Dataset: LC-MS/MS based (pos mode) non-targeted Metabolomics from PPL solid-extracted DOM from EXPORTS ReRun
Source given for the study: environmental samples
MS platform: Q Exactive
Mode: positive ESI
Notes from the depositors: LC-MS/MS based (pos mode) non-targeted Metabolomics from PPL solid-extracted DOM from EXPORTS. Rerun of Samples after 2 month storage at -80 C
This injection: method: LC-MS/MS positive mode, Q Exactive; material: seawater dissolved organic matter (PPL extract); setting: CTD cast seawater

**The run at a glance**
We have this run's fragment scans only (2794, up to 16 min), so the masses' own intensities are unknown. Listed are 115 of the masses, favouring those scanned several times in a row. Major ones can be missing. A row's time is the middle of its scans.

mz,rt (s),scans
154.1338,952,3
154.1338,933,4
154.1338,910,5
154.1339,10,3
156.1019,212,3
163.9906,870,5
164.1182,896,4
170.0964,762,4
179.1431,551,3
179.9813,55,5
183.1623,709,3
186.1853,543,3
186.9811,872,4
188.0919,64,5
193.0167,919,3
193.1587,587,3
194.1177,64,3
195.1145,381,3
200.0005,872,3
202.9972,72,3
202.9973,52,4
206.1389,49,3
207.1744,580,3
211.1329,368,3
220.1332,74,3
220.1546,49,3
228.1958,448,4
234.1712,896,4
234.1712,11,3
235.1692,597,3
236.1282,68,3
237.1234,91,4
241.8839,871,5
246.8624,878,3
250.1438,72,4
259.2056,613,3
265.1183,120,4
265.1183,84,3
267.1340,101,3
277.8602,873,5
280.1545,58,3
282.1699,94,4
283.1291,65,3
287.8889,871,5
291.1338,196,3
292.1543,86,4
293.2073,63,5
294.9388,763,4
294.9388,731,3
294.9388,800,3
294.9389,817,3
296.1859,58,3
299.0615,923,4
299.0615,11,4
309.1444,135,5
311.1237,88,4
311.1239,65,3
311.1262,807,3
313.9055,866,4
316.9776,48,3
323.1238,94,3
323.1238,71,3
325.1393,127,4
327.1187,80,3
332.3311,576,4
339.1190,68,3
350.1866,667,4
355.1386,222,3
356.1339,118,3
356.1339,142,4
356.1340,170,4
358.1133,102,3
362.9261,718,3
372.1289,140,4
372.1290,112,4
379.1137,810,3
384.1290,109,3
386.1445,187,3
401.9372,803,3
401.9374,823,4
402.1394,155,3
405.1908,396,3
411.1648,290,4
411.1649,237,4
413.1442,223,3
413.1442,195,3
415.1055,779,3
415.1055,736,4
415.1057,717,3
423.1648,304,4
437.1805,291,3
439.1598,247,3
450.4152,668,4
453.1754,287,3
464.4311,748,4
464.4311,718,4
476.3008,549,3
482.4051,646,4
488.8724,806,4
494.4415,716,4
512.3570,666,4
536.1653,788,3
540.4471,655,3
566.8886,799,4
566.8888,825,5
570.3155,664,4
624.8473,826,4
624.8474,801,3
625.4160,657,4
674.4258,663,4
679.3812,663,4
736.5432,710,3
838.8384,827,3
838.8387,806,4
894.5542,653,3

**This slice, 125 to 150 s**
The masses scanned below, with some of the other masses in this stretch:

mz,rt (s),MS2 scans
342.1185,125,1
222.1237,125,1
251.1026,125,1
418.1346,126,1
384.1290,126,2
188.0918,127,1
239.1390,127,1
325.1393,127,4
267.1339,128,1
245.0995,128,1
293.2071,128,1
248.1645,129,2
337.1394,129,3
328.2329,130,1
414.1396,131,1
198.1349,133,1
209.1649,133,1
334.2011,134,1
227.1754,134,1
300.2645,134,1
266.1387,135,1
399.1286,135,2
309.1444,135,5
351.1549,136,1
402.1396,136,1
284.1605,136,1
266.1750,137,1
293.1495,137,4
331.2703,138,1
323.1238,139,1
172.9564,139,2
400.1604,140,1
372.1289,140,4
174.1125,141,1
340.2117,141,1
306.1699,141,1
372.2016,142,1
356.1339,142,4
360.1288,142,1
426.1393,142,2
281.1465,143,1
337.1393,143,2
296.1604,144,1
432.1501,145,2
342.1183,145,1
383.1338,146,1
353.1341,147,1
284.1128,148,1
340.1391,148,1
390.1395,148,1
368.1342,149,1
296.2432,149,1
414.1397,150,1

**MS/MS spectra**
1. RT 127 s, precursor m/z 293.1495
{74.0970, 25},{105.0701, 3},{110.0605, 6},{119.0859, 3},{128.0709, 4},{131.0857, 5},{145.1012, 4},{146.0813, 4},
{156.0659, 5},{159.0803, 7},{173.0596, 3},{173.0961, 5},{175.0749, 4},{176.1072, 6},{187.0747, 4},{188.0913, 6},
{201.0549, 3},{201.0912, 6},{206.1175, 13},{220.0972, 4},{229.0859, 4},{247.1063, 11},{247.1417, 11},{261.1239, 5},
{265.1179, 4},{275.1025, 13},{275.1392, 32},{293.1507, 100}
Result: Composition C15H21N2O4+; not identified further. (p = 0.94).
Peak formulas, by exact mass:
293.1507 C15H21N2O4+ precursor
275.1392 C15H19N2O3+ (loss of H2O)
261.1239 C14H17N2O3+ (loss of CH4O)
229.0859 C14H13O3+
220.0972 C12H14NO3+ (loss of C3H7NO)
206.1175 C12H16NO2+ (loss of C3H5NO2)
201.0912 C13H13O2+ (loss of C2H8N2O2)
201.0549 C12H9O3+
176.1072 C11H14NO+ (loss of C4H7NO3)
173.0961 C12H13O+ (loss of C3H8N2O3)
173.0596 C11H9O2+ (loss of C4H12N2O2)
159.0803 C11H11O+ (loss of C4H10N2O3)
156.0659 C7H10NO3+ (loss of C8H11NO)
146.0813 C6H12NO3+ (loss of C9H9NO)
145.1012 C11H13+ (loss of C4H8N2O4)
131.0857 C10H11+ (loss of C5H10N2O4)
128.0709 C6H10NO2+ (loss of C9H11NO2)
119.0859 C9H11+ (loss of C6H10N2O4)
110.0605 C6H8NO+ (loss of C9H13NO3)
105.0701 C8H9+ (loss of C7H12N2O4)
74.0970 C4H12N+
Ranked candidates for C15H20N2O4 [M+H]+:
Epiderstatin, CC1CC(C)C(O)=NC1=CC(=O)CC1CC(=O)N=C(O)C1 (28%)
none of these (72%)

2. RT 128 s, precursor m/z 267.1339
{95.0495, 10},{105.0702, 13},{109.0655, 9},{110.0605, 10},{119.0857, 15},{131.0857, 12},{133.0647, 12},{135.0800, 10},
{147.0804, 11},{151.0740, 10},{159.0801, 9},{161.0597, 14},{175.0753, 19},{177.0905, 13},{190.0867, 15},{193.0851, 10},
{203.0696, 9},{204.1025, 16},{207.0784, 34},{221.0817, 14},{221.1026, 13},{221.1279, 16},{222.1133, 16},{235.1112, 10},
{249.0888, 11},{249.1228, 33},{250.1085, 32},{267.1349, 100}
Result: Ion formula probably C13H19N2O4+. (p = 0.59).
Peak formulas, by exact mass:
267.1349 C13H19N2O4+ precursor
250.1085 C13H16NO4+ (loss of NH3)
222.1133 C12H16NO3+ (loss of CH3NO)
221.0817 C12H13O4+ (loss of CH6N2)
204.1025 C12H14NO2+ (loss of CH5NO2)
190.0867 C11H12NO2+ (loss of C2H7NO2)
175.0753 C11H11O2+ (loss of C2H8N2O2)
161.0597 C10H9O2+ (loss of C3H10N2O2)
159.0801 C11H11O+ (loss of C2H8N2O3)
147.0804 C10H11O+ (loss of C3H8N2O3)
135.0800 C9H11O+ (loss of C4H8N2O3)
133.0647 C9H9O+ (loss of C4H10N2O3)
131.0857 C10H11+ (loss of C3H8N2O4)
119.0857 C9H11+ (loss of C4H8N2O4)
110.0605 C6H8NO+ (loss of C7H11NO3)
109.0655 C7H9O+ (loss of C6H10N2O3)
105.0702 C8H9+ (loss of C5H10N2O4)
95.0495 C6H7O+ (loss of C7H12N2O3)
Ranked candidates for C13H18N2O4 [M+H]+:
COc1cc(OC)nc(C2CCCCC2C(=O)O)n1 (13%)
none of these (87%)

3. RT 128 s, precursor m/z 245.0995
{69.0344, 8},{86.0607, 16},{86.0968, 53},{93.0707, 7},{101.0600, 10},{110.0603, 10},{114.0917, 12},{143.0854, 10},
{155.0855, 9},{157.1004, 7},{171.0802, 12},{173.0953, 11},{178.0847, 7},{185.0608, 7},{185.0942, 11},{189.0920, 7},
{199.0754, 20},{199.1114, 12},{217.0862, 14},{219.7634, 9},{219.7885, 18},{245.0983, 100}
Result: Low-mass fragments fit 114.0917 C6H12NO+, 110.0603 C6H8NO+, 101.0600 C5H9O2+, 86.0968 C5H12N+. Commonly read as 86.0968 (leucine or isoleucine immonium), though other structures fit.

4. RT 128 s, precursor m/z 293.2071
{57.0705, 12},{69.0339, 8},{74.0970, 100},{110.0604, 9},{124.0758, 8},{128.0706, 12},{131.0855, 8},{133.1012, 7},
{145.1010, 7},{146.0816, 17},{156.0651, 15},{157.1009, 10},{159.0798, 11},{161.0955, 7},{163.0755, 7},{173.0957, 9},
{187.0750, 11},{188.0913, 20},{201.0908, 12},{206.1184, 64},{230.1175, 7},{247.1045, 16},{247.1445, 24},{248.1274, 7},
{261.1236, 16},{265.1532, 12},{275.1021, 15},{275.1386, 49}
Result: Ion formula probably C13H29N2O5+. Another ion of the same compound would help confirm this.

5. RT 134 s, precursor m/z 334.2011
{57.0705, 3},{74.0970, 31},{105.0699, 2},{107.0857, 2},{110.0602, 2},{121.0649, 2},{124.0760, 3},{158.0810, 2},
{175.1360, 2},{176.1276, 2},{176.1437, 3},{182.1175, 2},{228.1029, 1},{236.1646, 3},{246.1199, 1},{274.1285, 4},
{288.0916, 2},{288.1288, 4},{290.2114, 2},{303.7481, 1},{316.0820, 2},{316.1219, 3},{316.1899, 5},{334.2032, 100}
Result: Ion formula probably C19H28NO4+. (p = 0.71).
Peak formulas, by exact mass:
334.2032 C19H28NO4+ precursor
290.2114 C18H28NO2+ (loss of CO2)
236.1646 C14H22NO2+ (loss of C5H6O2)
182.1175 C10H16NO2+ (loss of C9H12O2)
176.1437 C12H18N+ (loss of C7H10O4)
158.0810 C7H12NO3+ (loss of C12H16O)
124.0760 C7H10NO+
121.0649 C8H9O+
110.0602 C6H8NO+
107.0857 C8H11+
105.0699 C8H9+
74.0970 C4H12N+
57.0705 C4H9+

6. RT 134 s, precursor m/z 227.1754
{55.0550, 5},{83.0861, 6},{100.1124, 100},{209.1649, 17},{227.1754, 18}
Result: Composition C12H23N2O2+; not identified further. (p = 1.00).
Peak formulas, by exact mass:
227.1754 C12H23N2O2+ precursor
209.1649 C12H21N2O+ (loss of H2O)
100.1124 C6H14N+ (loss of C6H9NO2)
83.0861 C6H11+ (loss of C6H12N2O2)
55.0550 C4H7+ (loss of C8H16N2O2)

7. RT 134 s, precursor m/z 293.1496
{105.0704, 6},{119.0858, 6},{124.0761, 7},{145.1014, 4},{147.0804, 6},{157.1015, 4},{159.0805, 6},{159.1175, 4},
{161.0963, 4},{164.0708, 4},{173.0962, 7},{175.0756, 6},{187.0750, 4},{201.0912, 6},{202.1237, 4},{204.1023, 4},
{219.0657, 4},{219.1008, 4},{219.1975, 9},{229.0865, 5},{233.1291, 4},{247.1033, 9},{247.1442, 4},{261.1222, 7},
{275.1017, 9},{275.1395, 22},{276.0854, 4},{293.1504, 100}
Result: Ion formula probably C15H21N2O4+. (p = 0.57).
Peak formulas, by exact mass:
293.1504 C15H21N2O4+ precursor
275.1395 C15H19N2O3+ (loss of H2O)
247.1442 C14H19N2O2+ (loss of CH2O2)
233.1291 C13H17N2O2+ (loss of C2H4O2)
229.0865 C14H13O3+
219.0657 C12H11O4+ (loss of C3H10N2)
204.1023 C12H14NO2+ (loss of C3H7NO2)
202.1237 C13H16NO+ (loss of C2H5NO3)
201.0912 C13H13O2+ (loss of C2H8N2O2)
187.0750 C12H11O2+ (loss of C3H10N2O2)
175.0756 C11H11O2+ (loss of C4H10N2O2)
173.0962 C12H13O+ (loss of C3H8N2O3)
164.0708 C9H10NO2+ (loss of C6H11NO2)
161.0963 C11H13O+ (loss of C4H8N2O3)
159.1175 C12H15+ (loss of C3H6N2O4)
159.0805 C11H11O+ (loss of C4H10N2O3)
157.1015 C12H13+ (loss of C3H8N2O4)
147.0804 C10H11O+ (loss of C5H10N2O3)
145.1014 C11H13+ (loss of C4H8N2O4)
124.0761 C7H10NO+ (loss of C8H11NO3)
119.0858 C9H11+ (loss of C6H10N2O4)
105.0704 C8H9+ (loss of C7H12N2O4)

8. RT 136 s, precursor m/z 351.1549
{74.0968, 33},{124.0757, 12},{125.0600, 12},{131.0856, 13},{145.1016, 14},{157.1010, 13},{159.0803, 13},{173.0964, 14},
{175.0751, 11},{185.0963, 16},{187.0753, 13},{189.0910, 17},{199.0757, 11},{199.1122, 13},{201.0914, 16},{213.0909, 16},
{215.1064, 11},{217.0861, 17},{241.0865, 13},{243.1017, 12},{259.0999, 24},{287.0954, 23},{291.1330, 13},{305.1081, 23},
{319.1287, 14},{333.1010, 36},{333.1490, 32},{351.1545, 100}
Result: Ion formula probably C17H23N2O6+. Another ion of the same compound would help confirm this. (p = 0.69).
Peak formulas, by exact mass:
351.1545 C17H23N2O6+ precursor
243.1017 C15H15O3+ (loss of C2H8N2O3)
241.0865 C15H13O3+
217.0861 C13H13O3+ (loss of C4H10N2O3)
215.1064 C14H15O2+ (loss of C3H8N2O4)
213.0909 C14H13O2+ (loss of C3H10N2O4)
201.0914 C13H13O2+ (loss of C4H10N2O4)
199.1122 C14H15O+ (loss of C3H8N2O5)
199.0757 C13H11O2+ (loss of C4H12N2O4)
189.0910 C12H13O2+ (loss of C5H10N2O4)
187.0753 C12H11O2+ (loss of C5H12N2O4)
185.0963 C13H13O+ (loss of C4H10N2O5)
175.0751 C11H11O2+ (loss of C6H12N2O4)
173.0964 C12H13O+ (loss of C5H10N2O5)
159.0803 C11H11O+ (loss of C6H12N2O5)
157.1010 C12H13+ (loss of C5H10N2O6)
145.1016 C11H13+
131.0856 C10H11+
125.0600 C7H9O2+
124.0757 C7H10NO+
74.0968 C4H12N+

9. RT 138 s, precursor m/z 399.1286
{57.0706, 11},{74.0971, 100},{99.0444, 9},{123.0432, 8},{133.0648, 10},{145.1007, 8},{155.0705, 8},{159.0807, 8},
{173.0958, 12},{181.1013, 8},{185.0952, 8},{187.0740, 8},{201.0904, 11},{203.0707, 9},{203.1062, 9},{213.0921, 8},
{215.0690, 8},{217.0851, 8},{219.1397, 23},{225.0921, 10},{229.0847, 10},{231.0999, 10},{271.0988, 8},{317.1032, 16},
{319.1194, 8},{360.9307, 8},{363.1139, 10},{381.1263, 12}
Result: Composition C18H23O10+; not identified further. This scan alone may not settle the call. Some main peaks are unassigned, so the spectrum may be mixed.

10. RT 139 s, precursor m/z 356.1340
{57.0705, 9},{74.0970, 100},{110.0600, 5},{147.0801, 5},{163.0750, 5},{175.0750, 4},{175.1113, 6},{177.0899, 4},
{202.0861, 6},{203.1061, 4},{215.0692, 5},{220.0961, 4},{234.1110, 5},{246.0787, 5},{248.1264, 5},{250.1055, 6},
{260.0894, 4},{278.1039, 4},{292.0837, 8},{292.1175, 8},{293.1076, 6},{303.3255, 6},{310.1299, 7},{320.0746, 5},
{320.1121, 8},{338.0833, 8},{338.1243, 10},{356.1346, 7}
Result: Composition C16H22NO8+; not identified further. (p = 0.94).
Peak formulas, by exact mass:
356.1346 C16H22NO8+ precursor
338.1243 C16H20NO7+ (loss of H2O)
310.1299 C15H20NO6+ (loss of CH2O2)
278.1039 C14H16NO5+ (loss of C2H6O3)
202.0861 C12H12NO2+ (loss of C4H10O6)
175.0750 C11H11O2+ (loss of C5H11NO6)
163.0750 C10H11O2+ (loss of C6H11NO6)
147.0801 C10H11O+
110.0600 C6H8NO+
74.0970 C4H12N+
57.0705 C4H9+

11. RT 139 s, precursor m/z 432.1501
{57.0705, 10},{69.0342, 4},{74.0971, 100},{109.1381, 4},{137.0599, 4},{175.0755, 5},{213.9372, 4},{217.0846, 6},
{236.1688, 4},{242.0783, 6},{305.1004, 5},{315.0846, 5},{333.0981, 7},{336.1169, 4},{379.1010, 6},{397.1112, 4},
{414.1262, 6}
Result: Low-mass fragments fit 74.0971 C4H12N+, 57.0705 C4H9+.

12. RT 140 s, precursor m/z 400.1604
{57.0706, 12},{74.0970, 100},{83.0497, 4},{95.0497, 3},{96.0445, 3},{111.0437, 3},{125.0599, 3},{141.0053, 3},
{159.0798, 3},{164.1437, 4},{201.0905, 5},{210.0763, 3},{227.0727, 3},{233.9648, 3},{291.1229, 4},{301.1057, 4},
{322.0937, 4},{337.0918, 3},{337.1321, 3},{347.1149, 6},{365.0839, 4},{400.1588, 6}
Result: Ion formula probably C18H26NO9+. (p = 0.73).
Peak formulas, by exact mass:
400.1588 C18H26NO9+ precursor
83.0497 C5H7O+
74.0970 C4H12N+
57.0706 C4H9+

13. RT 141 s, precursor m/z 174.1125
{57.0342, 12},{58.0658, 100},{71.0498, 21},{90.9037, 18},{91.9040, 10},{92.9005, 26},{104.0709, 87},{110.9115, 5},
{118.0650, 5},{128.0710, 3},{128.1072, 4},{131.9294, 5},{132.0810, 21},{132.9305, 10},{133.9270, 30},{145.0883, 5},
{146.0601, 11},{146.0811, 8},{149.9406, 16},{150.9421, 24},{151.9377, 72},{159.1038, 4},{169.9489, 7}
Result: C8H16NO3+; most likely C8H15NO3 as [M+H]+. No structure assigned.

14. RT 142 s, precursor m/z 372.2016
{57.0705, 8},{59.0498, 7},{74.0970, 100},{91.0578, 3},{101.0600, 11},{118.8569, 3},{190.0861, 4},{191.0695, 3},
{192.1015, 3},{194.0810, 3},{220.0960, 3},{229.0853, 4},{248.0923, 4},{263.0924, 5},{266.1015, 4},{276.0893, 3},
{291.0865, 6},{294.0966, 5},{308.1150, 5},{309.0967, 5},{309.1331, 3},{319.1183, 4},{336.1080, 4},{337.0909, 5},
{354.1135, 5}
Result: Low-mass fragments fit 101.0600 C5H9O2+, 74.0970 C4H12N+, 59.0498 C3H7O+. Formula candidates: C18H30NO7+ 0.16.

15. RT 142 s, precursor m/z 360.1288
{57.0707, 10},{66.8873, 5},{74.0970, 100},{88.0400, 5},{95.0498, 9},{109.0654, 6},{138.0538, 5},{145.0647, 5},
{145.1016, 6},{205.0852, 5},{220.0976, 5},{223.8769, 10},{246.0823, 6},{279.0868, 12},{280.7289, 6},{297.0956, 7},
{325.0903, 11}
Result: Ion formula probably C15H22NO9+. (p = 0.80).
Peak formulas, by exact mass:
279.0868 C14H15O6+
246.0823 C6H16NO9+ (loss of C9H6)
220.0976 C12H14NO3+ (loss of C3H8O6)
145.1016 C11H13+
145.0647 C10H9O+
109.0654 C7H9O+
95.0498 C6H7O+
57.0707 C4H9+

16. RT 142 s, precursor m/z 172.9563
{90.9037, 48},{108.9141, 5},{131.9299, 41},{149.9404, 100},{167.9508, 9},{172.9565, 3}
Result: Reads as inorganic or metal-containing ion. (p = 0.80)

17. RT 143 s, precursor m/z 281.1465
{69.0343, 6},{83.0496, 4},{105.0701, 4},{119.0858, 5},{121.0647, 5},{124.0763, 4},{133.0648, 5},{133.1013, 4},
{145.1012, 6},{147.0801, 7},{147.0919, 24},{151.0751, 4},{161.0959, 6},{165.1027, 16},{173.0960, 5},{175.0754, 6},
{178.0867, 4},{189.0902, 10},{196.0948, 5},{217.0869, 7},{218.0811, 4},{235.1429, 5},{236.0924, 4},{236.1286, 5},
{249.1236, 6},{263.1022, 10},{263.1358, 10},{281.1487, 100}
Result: Neutral losses: H2O to 263.1358, CH2O2 to 235.1429. Low-mass fragments fit 124.0763 C7H10NO+, 83.0496 C5H7O+.

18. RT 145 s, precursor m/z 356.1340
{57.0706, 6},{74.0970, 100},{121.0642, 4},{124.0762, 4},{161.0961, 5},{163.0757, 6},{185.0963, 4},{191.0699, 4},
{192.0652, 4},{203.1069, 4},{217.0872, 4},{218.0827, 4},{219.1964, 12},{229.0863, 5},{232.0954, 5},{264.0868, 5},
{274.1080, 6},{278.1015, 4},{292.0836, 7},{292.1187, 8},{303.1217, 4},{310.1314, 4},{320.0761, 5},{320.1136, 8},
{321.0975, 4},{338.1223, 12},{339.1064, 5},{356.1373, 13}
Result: Composition C16H22NO8+; not identified further. (p = 0.98).
Peak formulas, by exact mass:
356.1373 C16H22NO8+ precursor
320.1136 C16H18NO6+ (loss of 2 H2O)
292.1187 C15H18NO5+ (loss of CH2O2 + H2O)
274.1080 C15H16NO4+
264.0868 C13H14NO5+ (loss of C3H8O3)
229.0863 C14H13O3+
218.0827 C12H12NO3+ (loss of C4H10O5)
163.0757 C10H11O2+ (loss of C6H11NO6)
161.0961 C11H13O+ (loss of C5H9NO7)
124.0762 C7H10NO+
121.0642 C8H9O+
74.0970 C4H12N+
57.0706 C4H9+

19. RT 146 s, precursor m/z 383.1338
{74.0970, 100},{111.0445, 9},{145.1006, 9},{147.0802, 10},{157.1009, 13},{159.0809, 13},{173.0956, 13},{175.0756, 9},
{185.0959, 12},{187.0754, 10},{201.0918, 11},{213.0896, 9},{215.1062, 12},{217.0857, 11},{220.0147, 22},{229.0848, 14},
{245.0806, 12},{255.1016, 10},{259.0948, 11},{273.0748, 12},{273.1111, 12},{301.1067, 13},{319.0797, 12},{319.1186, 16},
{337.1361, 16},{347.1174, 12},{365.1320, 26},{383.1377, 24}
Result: Composition C18H23O9+; not identified further. This scan alone may not settle the call.

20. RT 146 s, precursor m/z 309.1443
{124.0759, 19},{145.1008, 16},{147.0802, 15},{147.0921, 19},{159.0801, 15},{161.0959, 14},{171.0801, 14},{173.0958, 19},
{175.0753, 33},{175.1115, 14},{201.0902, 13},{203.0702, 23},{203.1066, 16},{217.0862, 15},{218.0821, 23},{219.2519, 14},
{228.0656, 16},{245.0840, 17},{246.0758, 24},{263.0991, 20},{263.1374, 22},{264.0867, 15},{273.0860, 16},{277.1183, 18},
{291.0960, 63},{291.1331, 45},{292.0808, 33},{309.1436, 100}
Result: Composition C15H21N2O5+; not identified further. (p = 0.99).
Peak formulas, by exact mass:
309.1436 C15H21N2O5+ precursor
277.1183 C14H17N2O4+ (loss of CH4O)
264.0867 C13H14NO5+ (loss of C2H7N)
228.0656 C13H10NO3+
218.0821 C12H12NO3+ (loss of C3H9NO2)
217.0862 C13H13O3+ (loss of C2H8N2O2)
203.1066 C13H15O2+ (loss of C2H6N2O3)
203.0702 C12H11O3+ (loss of C3H10N2O2)
175.1115 C12H15O+ (loss of C3H6N2O4)
175.0753 C11H11O2+ (loss of C4H10N2O3)
173.0958 C12H13O+ (loss of C3H8N2O4)
171.0801 C12H11O+ (loss of C3H10N2O4)
161.0959 C11H13O+ (loss of C4H8N2O4)
159.0801 C11H11O+ (loss of C4H10N2O4)
147.0921 C9H11N2+ (loss of C6H10O5)
147.0802 C10H11O+ (loss of C5H10N2O4)
145.1008 C11H13+ (loss of C4H8N2O5)
124.0759 C7H10NO+ (loss of C8H11NO4)

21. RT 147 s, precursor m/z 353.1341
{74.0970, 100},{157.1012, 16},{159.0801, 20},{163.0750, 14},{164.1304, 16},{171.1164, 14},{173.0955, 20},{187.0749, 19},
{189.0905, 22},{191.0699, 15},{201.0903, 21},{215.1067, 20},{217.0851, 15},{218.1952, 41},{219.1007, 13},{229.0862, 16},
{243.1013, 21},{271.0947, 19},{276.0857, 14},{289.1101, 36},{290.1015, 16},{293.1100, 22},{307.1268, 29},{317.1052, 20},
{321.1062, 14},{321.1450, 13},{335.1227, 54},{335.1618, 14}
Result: Low-mass fragments fit 74.0970 C4H12N+.

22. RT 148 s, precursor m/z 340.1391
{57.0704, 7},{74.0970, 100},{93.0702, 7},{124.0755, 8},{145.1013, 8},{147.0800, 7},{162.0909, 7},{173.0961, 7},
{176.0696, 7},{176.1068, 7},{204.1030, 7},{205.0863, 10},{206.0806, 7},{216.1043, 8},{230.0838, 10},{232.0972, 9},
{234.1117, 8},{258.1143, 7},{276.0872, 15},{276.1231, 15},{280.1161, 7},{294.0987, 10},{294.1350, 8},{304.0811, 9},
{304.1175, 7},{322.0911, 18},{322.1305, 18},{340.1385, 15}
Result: C16H22NO7+; most likely C16H21NO7 as [M+H]+. No structure assigned. (p = 0.73).
Peak formulas, by exact mass:
340.1385 C16H22NO7+ precursor
294.1350 C15H20NO5+ (loss of CH2O2)
294.0987 C14H16NO6+ (loss of C2H6O)
276.1231 C15H18NO4+ (loss of CH2O2 + H2O)
276.0872 C14H14NO5+
258.1143 C15H16NO3+
232.0972 C13H14NO3+ (loss of C3H8O4)
205.0863 C12H13O3+ (loss of C4H9NO4)
204.1030 C12H14NO2+ (loss of C4H8O5)
176.1068 C11H14NO+ (loss of C5H8O6)
173.0961 C12H13O+ (loss of C4H9NO6)
162.0909 C10H12NO+ (loss of C6H10O6)
147.0800 C10H11O+ (loss of C6H11NO6)
145.1013 C11H13+ (loss of C5H9NO7)
124.0755 C7H10NO+
93.0702 C7H9+
74.0970 C4H12N+
57.0704 C4H9+

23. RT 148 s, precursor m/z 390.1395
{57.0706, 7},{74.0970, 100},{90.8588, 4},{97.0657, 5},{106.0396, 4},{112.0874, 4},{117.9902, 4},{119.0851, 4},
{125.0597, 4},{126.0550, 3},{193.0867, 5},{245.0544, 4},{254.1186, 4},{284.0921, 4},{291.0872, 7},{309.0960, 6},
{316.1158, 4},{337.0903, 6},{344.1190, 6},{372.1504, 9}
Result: Ion formula probably C16H24NO10+. Another ion of the same compound would help confirm this. (p = 0.89).
Peak formulas, by exact mass:
291.0872 C15H15O6+
193.0867 C11H13O3+ (loss of C5H11NO7)
119.0851 C9H11+
97.0657 C6H9O+
74.0970 C4H12N+
57.0706 C4H9+

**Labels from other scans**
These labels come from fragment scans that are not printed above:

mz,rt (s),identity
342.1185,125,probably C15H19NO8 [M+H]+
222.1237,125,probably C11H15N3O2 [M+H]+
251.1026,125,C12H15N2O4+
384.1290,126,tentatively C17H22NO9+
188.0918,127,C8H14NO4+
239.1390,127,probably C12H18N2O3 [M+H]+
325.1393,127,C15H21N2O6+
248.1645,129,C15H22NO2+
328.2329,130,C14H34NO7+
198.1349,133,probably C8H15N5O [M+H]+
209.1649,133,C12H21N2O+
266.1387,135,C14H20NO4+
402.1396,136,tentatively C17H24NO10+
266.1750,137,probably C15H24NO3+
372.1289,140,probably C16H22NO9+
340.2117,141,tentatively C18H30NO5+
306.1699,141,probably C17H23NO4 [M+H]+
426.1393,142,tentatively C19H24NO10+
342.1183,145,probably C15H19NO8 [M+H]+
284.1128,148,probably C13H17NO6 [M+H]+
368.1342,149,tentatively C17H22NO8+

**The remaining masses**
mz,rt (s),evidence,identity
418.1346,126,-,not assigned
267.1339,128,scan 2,tentatively C13H19N2O4+
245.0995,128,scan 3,not assigned
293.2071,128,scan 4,tentatively C13H29N2O5+
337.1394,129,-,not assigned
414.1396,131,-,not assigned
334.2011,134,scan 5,tentatively C19H28NO4+
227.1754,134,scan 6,C12H23N2O2+
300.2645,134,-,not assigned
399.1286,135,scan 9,probably C18H23O10+ (the spectrum may be mixed)
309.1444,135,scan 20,C15H21N2O5+
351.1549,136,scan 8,tentatively C17H23N2O6+
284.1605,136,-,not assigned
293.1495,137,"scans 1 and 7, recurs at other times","C15H21N2O4+ (perhaps background, or a peak's tail)"
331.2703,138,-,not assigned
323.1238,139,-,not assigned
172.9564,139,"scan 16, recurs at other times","probably an inorganic or metal-containing ion (perhaps background, or a peak's tail)"
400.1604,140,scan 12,tentatively C18H26NO9+
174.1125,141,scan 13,probably C8H15NO3 [M+H]+
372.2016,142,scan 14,not assigned
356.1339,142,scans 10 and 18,C16H22NO8+
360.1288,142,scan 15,tentatively C15H22NO9+
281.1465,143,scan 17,not assigned
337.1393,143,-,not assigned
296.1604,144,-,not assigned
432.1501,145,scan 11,not assigned
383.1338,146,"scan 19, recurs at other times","probably C18H23O9+ (perhaps background, or a peak's tail)"
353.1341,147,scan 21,not assigned
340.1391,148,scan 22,probably C16H21NO7 [M+H]+
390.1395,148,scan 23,tentatively C16H24NO10+
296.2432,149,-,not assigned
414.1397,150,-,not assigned